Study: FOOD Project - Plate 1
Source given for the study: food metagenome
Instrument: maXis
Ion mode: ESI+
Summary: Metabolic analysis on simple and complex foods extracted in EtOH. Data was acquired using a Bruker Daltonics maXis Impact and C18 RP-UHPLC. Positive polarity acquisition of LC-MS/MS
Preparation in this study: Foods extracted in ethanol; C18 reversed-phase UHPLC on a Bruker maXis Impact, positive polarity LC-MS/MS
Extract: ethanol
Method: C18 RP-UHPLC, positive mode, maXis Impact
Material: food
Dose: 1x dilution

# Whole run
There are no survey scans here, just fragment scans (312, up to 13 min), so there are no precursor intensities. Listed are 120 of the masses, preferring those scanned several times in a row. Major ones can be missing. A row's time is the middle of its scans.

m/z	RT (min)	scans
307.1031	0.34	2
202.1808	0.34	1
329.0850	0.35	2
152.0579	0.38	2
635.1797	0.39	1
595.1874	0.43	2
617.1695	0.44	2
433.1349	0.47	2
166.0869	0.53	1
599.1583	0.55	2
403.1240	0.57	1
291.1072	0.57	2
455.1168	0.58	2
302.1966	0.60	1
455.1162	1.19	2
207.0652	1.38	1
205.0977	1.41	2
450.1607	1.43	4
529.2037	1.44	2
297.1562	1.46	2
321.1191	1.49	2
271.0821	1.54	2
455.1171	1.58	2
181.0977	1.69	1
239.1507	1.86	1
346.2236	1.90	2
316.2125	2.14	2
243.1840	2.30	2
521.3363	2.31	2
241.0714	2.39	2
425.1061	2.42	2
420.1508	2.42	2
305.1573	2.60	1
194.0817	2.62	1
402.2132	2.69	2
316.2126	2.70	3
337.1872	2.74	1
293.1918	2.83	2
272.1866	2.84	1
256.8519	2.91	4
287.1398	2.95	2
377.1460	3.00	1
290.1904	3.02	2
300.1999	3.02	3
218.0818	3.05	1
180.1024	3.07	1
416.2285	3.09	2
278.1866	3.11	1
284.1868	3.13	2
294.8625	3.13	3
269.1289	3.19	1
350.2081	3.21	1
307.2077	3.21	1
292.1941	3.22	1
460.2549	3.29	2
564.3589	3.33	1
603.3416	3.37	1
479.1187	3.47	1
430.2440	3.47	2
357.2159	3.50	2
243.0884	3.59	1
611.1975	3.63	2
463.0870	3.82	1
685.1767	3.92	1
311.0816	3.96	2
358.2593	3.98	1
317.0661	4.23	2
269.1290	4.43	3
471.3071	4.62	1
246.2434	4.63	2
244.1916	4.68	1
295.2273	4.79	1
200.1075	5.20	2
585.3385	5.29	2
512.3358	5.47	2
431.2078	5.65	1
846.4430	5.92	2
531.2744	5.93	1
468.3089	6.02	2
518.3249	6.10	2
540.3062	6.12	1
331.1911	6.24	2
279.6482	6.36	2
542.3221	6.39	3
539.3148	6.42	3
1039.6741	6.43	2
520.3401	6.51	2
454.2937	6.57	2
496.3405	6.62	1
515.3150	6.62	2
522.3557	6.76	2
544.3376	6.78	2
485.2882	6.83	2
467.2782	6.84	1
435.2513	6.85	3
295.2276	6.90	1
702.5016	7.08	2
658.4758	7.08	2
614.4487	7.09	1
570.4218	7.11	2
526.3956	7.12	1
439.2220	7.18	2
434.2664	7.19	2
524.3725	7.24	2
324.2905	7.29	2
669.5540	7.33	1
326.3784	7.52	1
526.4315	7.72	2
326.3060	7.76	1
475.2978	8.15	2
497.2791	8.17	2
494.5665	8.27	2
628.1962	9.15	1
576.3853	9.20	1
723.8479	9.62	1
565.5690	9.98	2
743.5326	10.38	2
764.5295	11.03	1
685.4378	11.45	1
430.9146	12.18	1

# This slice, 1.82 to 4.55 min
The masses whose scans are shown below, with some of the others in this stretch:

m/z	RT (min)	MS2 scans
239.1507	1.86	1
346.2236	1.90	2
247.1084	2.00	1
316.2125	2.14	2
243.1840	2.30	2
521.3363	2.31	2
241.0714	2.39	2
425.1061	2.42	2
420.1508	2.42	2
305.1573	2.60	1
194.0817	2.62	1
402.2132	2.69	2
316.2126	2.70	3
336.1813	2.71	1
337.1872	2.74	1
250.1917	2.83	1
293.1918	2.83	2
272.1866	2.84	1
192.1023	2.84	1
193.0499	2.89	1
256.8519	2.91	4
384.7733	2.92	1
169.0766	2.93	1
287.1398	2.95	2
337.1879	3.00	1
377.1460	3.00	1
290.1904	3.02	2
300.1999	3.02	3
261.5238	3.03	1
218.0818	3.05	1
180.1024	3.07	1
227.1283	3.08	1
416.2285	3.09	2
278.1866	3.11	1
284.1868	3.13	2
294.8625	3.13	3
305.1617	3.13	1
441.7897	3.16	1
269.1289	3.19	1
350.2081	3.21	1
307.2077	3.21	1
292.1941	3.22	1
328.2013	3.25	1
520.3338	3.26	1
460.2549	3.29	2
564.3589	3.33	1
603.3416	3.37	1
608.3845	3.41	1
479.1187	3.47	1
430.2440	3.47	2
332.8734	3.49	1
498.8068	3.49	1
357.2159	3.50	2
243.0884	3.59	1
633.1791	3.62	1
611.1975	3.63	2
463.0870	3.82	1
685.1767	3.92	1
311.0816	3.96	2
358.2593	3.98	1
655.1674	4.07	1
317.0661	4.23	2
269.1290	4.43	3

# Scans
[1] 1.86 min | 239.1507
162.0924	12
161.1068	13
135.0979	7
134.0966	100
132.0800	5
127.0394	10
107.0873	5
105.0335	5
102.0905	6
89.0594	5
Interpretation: Best ion formula, uncertain: C11H19N4O2+. The call may need more than this one scan.
Peaks: m/z 105.0335 C7H5O+; m/z 134.0966 C9H12N+; m/z 161.1068 C10H13N2+; m/z 162.0924 C10H12NO+

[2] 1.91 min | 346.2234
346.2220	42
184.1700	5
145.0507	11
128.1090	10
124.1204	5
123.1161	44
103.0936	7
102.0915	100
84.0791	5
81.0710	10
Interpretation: Best ion formula, uncertain: C17H32NO6+. The call may need more than this one scan.
Chance of each structure for C17H31NO6 [M+H]+: CC1(C)CC(O)CC(C)(C)N1CCOC(=O)CCC(=O)OCCO (in silico) (0.12); COC(=O)CC(OCCN1C(C)(C)CC(O)CC1(C)C)C(=O)OC (0.04); none of these (0.84)
Peaks: m/z 81.0710 C6H9+; m/z 102.0915 C5H12NO+; m/z 123.1161 C9H15+; m/z 145.0507 C6H9O4+; m/z 184.1700 C11H22NO+; m/z 346.2220 C17H32NO6+ (precursor)

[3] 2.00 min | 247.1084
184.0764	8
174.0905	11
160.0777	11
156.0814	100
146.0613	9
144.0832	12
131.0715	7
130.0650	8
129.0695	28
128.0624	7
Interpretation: C13H15N2O3+; most likely C13H14N2O3 as [M+H]+. No structure assigned.
Chance of each structure for C13H14N2O3 [M+H]+: O=C(O)C1Cc2c([nH]c3ccccc23)C(CO)N1 (0.38); 3-(2-acetyl-1H-indol-3-yl)-2-aminopropanoic acid, CC(=O)c1[nH]c2ccccc2c1CC(N)C(=O)O (0.04); 3-(3-acetylindol-3-yl)-2-aminopropanoic acid, CC(=O)C1(CC(N)C(=O)O)C=Nc2ccccc21 (0.03); none of these (0.55)
Peaks: m/z 129.0695 C10H9+; m/z 130.0650 C9H8N+; m/z 146.0613 C9H8NO+; m/z 156.0814 C11H10N+; m/z 184.0764 C12H10NO+

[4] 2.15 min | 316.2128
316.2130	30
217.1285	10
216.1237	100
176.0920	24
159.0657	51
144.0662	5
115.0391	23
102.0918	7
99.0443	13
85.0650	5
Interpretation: [M+H]+ of C16H29NO5; best candidate, uncertain: COC(=O)CCC(=O)OCCN1C(C)(C)CC(O)CC1(C)C.
Chance of each structure for C16H29NO5 [M+H]+: COC(=O)CCC(=O)OCCN1C(C)(C)CC(O)CC1(C)C (0.65); C=C(CC(=O)OC)OOCCN1C(C)(C)CC(O)CC1(C)C (0.06); COC(=O)CCC(=O)OCCN1C(C)(C)CCC(O)C1(C)C (0.03); none of these (0.26)
Peaks: m/z 85.0650 C5H9O+; m/z 99.0443 C5H7O2+; m/z 102.0918 C5H12NO+; m/z 115.0391 C5H7O3+; m/z 144.0662 C6H10NO3+; m/z 159.0657 C7H11O4+; m/z 176.0920 C7H14NO4+; m/z 216.1237 C10H18NO4+; m/z 316.2130 C16H30NO5+ (precursor)

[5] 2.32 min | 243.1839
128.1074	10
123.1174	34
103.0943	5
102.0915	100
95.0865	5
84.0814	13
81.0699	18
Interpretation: Low-mass fragments fit 128.1074 C7H14NO+, 123.1174 C9H15+, 84.0814 C5H10N+, 81.0699 C6H9+. No formula scored well. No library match.

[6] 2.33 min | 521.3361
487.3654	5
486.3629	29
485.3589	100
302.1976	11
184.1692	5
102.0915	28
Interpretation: Mass differences fit HCl to 485.3589. Low-mass fragments fit 102.0915 C5H12NO+. No formula scored well. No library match.

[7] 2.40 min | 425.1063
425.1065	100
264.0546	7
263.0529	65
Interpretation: Best ion formula, uncertain: C17H22NaO11+.
Peaks: m/z 263.0529 C11H12NaO6+; m/z 425.1065 C17H22NaO11+ (precursor)

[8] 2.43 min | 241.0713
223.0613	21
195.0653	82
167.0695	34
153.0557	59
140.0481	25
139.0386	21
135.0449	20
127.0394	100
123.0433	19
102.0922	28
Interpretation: C11H13O6+; most likely C11H12O6 as [M+H]+. No structure assigned.
Peaks: m/z 123.0433 C7H7O2+; m/z 127.0394 C6H7O3+; m/z 135.0449 C8H7O2+; m/z 139.0386 C7H7O3+; m/z 153.0557 C8H9O3+; m/z 195.0653 C10H11O4+; m/z 223.0613 C11H11O5+

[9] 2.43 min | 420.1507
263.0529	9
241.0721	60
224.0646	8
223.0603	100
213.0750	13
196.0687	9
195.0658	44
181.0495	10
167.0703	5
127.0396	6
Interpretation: C17H26NO11+; most likely C17H22O11 as [M+NH4]+. No structure assigned.
Peaks: m/z 127.0396 C6H7O3+; m/z 167.0703 C9H11O3+; m/z 181.0495 C9H9O4+; m/z 195.0658 C10H11O4+; m/z 223.0603 C11H11O5+

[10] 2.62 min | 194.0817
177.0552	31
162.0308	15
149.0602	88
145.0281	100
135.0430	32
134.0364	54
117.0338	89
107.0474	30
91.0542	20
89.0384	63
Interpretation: Level 3: C10H11NO3 | [M+H]+ | Ferulamide or isomer | COc1cc(C=CC(N)=O)ccc1O.
Peaks: m/z 89.0384 C7H5+; m/z 91.0542 C7H7+; m/z 117.0338 C8H5O+; m/z 134.0364 C8H6O2+•; m/z 145.0281 C9H5O2+; m/z 149.0602 C9H9O2+; m/z 177.0552 C10H9O3+

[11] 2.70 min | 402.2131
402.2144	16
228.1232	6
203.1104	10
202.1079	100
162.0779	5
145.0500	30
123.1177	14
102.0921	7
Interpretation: C19H32NO8+; most likely C19H31NO8 as [M+H]+. No structure assigned.
Chance of each structure for C19H31NO8 [M+H]+: CC1(C)CC(OC(=O)CCC(=O)O)CC(C)(C)N1CCOC(=O)CCC(=O)O (in silico) (0.22); none of these (0.78)
Peaks: m/z 102.0921 C5H12NO+; m/z 123.1177 C9H15+; m/z 145.0500 C6H9O4+; m/z 202.1079 C9H16NO4+; m/z 228.1232 C11H18NO4+; m/z 402.2144 C19H32NO8+ (precursor)

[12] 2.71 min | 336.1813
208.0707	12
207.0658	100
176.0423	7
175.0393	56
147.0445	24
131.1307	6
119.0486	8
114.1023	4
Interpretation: Formula candidates: C18H26NO5+ 0.78. If C18H26NO5+: fragments: 207.0658 C11H11O4+, 175.0393 C10H7O3+, 147.0445 C9H7O2+, 119.0486 C8H7O+. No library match.

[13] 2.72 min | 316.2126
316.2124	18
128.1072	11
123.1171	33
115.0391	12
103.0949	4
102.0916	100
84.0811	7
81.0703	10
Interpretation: C16H30NO5+; most likely C16H29NO5 as [M+H]+. No structure assigned.
Chance of each structure for C16H29NO5 [M+H]+: COC(=O)CCC(=O)OCCN1C(C)(C)CC(O)CC1(C)C (0.11); CC1(C)CC(OC(=O)CCCC(=O)O)CC(C)(C)N1CCO (in silico) (0.03); COC(=O)CCC(=O)OC1CC(C)(C)N(CCO)C(C)(C)C1 (in silico) (0.03); none of these (0.83)
Peaks: m/z 81.0703 C6H9+; m/z 84.0811 C5H10N+; m/z 102.0916 C5H12NO+; m/z 115.0391 C5H7O3+; m/z 123.1171 C9H15+; m/z 128.1072 C7H14NO+; m/z 316.2124 C16H30NO5+ (precursor)

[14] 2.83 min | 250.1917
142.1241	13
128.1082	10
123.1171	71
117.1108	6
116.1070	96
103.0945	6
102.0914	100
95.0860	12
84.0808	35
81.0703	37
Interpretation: Formula candidates: C14H24N3O+ 0.71. The first would be C14H23N3O as [M+H]+. If C14H24N3O+: fragments: 123.1171 C9H15+, 116.1070 C6H14NO+, 102.0914 C5H12NO+, 95.0860 C7H11+, 84.0808 C5H10N+, 81.0703 C6H9+. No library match.

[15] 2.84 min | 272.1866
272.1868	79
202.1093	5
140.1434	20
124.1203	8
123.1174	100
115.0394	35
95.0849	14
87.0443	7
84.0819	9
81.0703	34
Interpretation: Tentatively COC(=O)CCC(=O)OC1CC(C)(C)NC(C)(C)C1 or a related isomer (C14H25NO4, [M+H]+).
Chance of each structure for C14H25NO4 [M+H]+: COC(=O)CCC(=O)OC1CC(C)(C)NC(C)(C)C1 (0.38); CC1(C)CC(OC(=O)CCCC(=O)O)CC(C)(C)N1 (0.37); none of these (0.25)
Peaks: m/z 81.0703 C6H9+; m/z 84.0819 C5H10N+; m/z 87.0443 C4H7O2+; m/z 95.0849 C7H11+; m/z 115.0394 C5H7O3+; m/z 123.1174 C9H15+; m/z 140.1434 C9H18N+; m/z 272.1868 C14H26NO4+ (precursor)

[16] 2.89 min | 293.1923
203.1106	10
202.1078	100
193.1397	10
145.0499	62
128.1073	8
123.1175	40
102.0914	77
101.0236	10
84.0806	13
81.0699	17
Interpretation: Low-mass fragments fit 123.1175 C9H15+, 84.0806 C5H10N+, 81.0699 C6H9+. No formula scored well. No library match.

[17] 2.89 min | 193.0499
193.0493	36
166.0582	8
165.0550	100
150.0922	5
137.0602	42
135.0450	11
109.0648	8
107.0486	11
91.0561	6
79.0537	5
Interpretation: The ion is C10H9O4+.
Chance of each structure for C10H8O4 [M+H]+: CC1=C(O)c2occ(C)c2C(=O)C1=O (in silico) (0.10); none of these (0.90)
Peaks: m/z 79.0537 C6H7+; m/z 107.0486 C7H7O+; m/z 109.0648 C7H9O+; m/z 135.0450 C8H7O2+; m/z 137.0602 C8H9O2+; m/z 165.0550 C9H9O3+; m/z 193.0493 C10H9O4+ (precursor)

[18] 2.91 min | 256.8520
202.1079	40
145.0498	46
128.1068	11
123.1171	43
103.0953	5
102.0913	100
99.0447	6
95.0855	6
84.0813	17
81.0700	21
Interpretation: No formula scored well. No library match.

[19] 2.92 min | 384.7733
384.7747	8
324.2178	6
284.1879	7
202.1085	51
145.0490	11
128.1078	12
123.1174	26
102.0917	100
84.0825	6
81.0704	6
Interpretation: Low-mass fragments fit 128.1078 C7H14NO+, 123.1174 C9H15+, 102.0917 C5H12NO+, 81.0704 C6H9+. No formula scored well. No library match.

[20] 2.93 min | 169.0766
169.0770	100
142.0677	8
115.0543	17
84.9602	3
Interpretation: [M+H]+ of C11H8N2; best candidate, uncertain: Norharman, c1ccc2c(c1)[nH]c1cnccc12.
Chance of each structure for C11H8N2 [M+H]+: Norharman, c1ccc2c(c1)[nH]c1cnccc12 (0.53); 5-Carboline, c1ccc2c(c1)[nH]c1ccncc12 (0.04); none of these (0.43)
Peaks: m/z 115.0543 C9H7+; m/z 169.0770 C11H9N2+ (precursor)

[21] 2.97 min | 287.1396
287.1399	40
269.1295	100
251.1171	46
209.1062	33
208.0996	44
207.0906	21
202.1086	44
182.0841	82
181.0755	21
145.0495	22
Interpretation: C16H19N2O3+; most likely C16H18N2O3 as [M+H]+. No structure assigned. Class: Harmala alkaloids.
Chance of each structure for C16H18N2O3 [M+H]+: 5-(9H-pyrido[3,4-b]indol-1-yl)pentane-1,2,5-triol, OCC(O)CCC(O)c1nccc2c1[nH]c1ccccc12 (in silico) (0.07); CC(C(O)CO)C(O)c1nccc2c1[nH]c1ccccc12 (in silico) (0.05); OCC(O)C(O)CCc1nccc2c1[nH]c1ccccc12 (in silico) (0.03); none of these (0.85)
Peaks: m/z 181.0755 C12H9N2+; m/z 182.0841 C12H10N2+•; m/z 208.0996 C14H12N2+•; m/z 269.1295 C16H17N2O2+; m/z 287.1399 C16H19N2O3+ (precursor)

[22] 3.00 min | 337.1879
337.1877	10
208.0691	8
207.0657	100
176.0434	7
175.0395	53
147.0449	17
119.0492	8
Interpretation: [M+H]+ of C16H24N4O4; best candidate, uncertain: Sinapoylagmatine, COc1cc(C=CC(=O)NCCCCN=C(N)N)cc(OC)c1O.
Chance of each structure for C16H24N4O4 [M+H]+: Sinapoylagmatine, COc1cc(C=CC(=O)NCCCCN=C(N)N)cc(OC)c1O (0.66); none of these (0.34)
Peaks: m/z 119.0492 C8H7O+; m/z 147.0449 C9H7O2+; m/z 175.0395 C10H7O3+; m/z 207.0657 C11H11O4+; m/z 337.1877 C16H25N4O4+ (precursor)

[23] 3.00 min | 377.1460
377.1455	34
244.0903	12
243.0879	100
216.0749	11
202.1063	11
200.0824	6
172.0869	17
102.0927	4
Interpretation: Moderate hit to Riboflavin, Cc1cc2nc3c(=O)[nH]c(=O)nc-3n(CC(O)C(O)C(O)CO)c2cc1C; C17H20N4O6 as [M+H]+. The formula is firmer than the structure. (Pteridines and derivatives).
Peaks: m/z 172.0869 C10H10N3+; m/z 200.0824 C11H10N3O+; m/z 243.0879 C12H11N4O2+; m/z 377.1455 C17H21N4O6+ (precursor)

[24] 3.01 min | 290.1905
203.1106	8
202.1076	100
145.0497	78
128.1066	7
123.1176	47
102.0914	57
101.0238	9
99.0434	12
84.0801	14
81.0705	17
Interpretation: Low-mass fragments fit 123.1176 C9H15+, 102.0914 C5H12NO+, 81.0705 C6H9+. No formula scored well. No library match.

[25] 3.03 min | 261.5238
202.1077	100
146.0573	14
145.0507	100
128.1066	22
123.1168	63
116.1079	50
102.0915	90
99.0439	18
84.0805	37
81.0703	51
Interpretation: No formula scored well. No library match.

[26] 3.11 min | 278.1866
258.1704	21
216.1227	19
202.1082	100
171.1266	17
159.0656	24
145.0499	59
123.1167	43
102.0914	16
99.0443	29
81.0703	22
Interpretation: Low-mass fragments fit 123.1167 C9H15+, 102.0914 C5H12NO+, 99.0443 C5H7O2+, 81.0703 C6H9+. No formula scored well. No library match.

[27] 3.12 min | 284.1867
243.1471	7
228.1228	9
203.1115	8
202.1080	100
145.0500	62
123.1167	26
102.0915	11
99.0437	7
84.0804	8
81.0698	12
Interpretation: Best ion formula, uncertain: C15H26NO4+. A better scan would help confirm this.
Peaks: m/z 81.0698 C6H9+; m/z 84.0804 C5H10N+; m/z 99.0437 C5H7O2+; m/z 102.0915 C5H12NO+; m/z 123.1167 C9H15+; m/z 145.0500 C6H9O4+; m/z 202.1080 C9H16NO4+; m/z 228.1228 C11H18NO4+

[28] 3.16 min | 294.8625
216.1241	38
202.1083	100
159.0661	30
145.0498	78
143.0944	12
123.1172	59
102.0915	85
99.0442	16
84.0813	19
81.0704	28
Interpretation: Low-mass fragments fit 84.0813 C5H10N+, 81.0704 C6H9+. Often a marker: 84.0813 (lysine or pipecolate immonium); isomers are possible. No formula scored well. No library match.

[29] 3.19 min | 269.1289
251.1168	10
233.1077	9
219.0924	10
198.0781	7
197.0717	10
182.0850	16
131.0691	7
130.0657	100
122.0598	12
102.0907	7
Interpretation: C16H17N2O2+; most likely C16H16N2O2 as [M+H]+. No structure assigned.
Peaks: m/z 122.0598 C7H8NO+; m/z 130.0657 C9H8N+; m/z 182.0850 C12H10N2+•; m/z 197.0717 C12H9N2O+; m/z 219.0924 C15H11N2+; m/z 233.1077 C16H13N2+

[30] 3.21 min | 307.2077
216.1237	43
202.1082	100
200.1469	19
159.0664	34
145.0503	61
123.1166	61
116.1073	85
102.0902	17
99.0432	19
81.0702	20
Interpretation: Low-mass fragments fit 123.1166 C9H15+, 81.0702 C6H9+. No formula scored well. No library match.

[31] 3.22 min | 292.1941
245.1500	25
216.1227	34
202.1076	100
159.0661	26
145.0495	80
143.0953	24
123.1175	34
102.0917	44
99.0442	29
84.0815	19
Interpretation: Low-mass fragments fit 102.0917 C5H12NO+, 84.0815 C5H10N+. Often a marker: 84.0815 (lysine or pipecolate immonium); isomers are possible. No formula scored well. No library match.

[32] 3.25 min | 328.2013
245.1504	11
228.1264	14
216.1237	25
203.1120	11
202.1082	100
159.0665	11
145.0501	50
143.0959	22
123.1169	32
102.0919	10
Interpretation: Low-mass fragments fit 123.1169 C9H15+, 102.0919 C5H12NO+. No formula scored well. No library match.

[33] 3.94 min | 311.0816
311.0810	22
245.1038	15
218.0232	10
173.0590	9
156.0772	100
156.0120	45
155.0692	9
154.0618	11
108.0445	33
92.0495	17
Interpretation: Likely Sulfadimethoxine, COc1cc(NS(=O)(=O)c2ccc(N)cc2)nc(OC)n1 (C12H14N4O4S, [M+H]+). Class: Benzene and substituted derivatives.
Chance of each structure for C12H14N4O4S [M+H]+: Sulfadimethoxine, COc1cc(NS(=O)(=O)c2ccc(N)cc2)nc(OC)n1 (0.79); sulphamoprine, COc1cc(OC)nc(NS(=O)(=O)c2ccc(N)cc2)n1 (0.09); Sulfadoxine, COc1ncnc(NS(=O)(=O)c2ccc(N)cc2)c1OC (0.05); none of these (0.07)
Peaks: m/z 92.0495 C6H6N+ (piece *c1ccc(N)cc1); m/z 108.0445 C6H6NO+; m/z 154.0618 C6H8N3O2+ (piece *Nc1cc(OC)nc(OC)n1); m/z 156.0120 C6H6NO2S+ (piece *S(=O)(=O)c1ccc(N)cc1); m/z 156.0772 C6H10N3O2+ (piece *Nc1cc(OC)nc(OC)n1); m/z 218.0232 C6H8N3O4S+ (piece *S(=O)(=O)Nc1cc(OC)nc(OC)n1); m/z 245.1038 C12H13N4O2+; m/z 311.0810 C12H15N4O4S+ (precursor)

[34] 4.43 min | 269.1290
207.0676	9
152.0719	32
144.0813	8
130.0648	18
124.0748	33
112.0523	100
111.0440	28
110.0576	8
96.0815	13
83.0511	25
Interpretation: Low-mass fragments fit 144.0813 C10H10N+, 130.0648 C9H8N+, 111.0440 C6H7O2+, 96.0815 C6H10N+. Often a marker: 130.0648 (indole methylene); isomers are possible. No formula scored well. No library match.

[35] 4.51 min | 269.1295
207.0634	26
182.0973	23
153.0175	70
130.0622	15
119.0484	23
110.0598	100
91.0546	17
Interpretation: Low-mass fragments fit 110.0598 C6H8NO+, 91.0546 C7H7+. Often a marker: 91.0546 (benzyl or tropylium); isomers are possible. No formula scored well. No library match.

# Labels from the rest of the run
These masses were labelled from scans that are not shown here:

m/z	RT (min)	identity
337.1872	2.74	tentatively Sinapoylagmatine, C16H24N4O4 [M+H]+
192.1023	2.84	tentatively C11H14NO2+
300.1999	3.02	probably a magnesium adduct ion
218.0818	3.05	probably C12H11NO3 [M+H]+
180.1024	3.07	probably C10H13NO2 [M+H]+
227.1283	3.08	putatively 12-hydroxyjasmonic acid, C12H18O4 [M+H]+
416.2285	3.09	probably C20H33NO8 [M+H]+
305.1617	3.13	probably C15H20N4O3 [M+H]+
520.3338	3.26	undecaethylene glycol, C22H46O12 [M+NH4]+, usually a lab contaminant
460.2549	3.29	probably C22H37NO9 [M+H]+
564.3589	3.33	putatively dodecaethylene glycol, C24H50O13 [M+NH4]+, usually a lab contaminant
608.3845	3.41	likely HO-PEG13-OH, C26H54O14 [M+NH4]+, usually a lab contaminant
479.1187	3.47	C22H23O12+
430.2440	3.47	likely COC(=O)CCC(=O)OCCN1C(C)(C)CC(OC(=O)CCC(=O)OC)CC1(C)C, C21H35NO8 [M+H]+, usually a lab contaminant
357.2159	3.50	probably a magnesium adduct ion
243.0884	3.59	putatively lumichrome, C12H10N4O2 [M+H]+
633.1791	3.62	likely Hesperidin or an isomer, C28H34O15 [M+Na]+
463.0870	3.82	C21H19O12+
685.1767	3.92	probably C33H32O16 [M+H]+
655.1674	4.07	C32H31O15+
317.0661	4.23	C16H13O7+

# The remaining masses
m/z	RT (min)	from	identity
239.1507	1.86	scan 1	tentatively C11H19N4O2+
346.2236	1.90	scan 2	tentatively C17H32NO6+
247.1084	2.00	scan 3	probably C13H14N2O3 [M+H]+
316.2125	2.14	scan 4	tentatively COC(=O)CCC(=O)OCCN1C(C)(C)CC(O)CC1(C)C, C16H29NO5 [M+H]+, usually a lab contaminant
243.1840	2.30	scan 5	no label
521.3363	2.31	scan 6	no label
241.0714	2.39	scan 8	probably C11H12O6 [M+H]+
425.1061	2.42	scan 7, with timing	probably [M+Na]+ of the molecule that gives 420.1508 (C17H22O11)
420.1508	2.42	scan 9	probably C17H22O11 [M+NH4]+
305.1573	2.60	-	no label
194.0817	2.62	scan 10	tentatively Ferulamide or an isomer, C10H11NO3 [M+H]+
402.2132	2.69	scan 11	probably C19H31NO8 [M+H]+
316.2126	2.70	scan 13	probably C16H29NO5 [M+H]+
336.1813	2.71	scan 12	no label
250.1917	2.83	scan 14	no label
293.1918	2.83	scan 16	no label
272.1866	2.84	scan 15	tentatively COC(=O)CCC(=O)OC1CC(C)(C)NC(C)(C)C1 or an isomer, C14H25NO4 [M+H]+, usually a lab contaminant
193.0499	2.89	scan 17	C10H9O4+
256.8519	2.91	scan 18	no label
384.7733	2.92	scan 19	no label
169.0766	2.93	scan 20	tentatively Norharman, C11H8N2 [M+H]+
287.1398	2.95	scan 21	probably C16H18N2O3 [M+H]+
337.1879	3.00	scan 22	tentatively Sinapoylagmatine, C16H24N4O4 [M+H]+
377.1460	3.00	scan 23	tentatively Riboflavin or an isomer, C17H20N4O6 [M+H]+
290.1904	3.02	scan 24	no label
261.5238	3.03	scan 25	no label
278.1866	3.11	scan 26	no label
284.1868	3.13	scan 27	tentatively C15H26NO4+
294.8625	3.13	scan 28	no label
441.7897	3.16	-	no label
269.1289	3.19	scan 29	probably C16H16N2O2 [M+H]+
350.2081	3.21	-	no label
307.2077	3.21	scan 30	no label
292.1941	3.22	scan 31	no label
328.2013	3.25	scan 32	no label
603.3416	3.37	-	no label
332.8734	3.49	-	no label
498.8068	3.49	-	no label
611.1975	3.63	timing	probably [M+H]+ of the molecule that gives 633.1791 (likely Hesperidin or an isomer)
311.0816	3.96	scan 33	likely Sulfadimethoxine, C12H14N4O4S [M+H]+, often an added standard
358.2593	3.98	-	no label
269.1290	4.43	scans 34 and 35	no label

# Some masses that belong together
- At 2.42 min, 2 masses probably come from one molecule, C17H22O11: 420.1508 [M+NH4]+ and 425.1061 [M+Na]+.
- At 3.62 min, 2 masses probably come from one molecule, likely Hesperidin or an isomer (C28H34O15): 633.1791 [M+Na]+ and 611.1975 [M+H]+.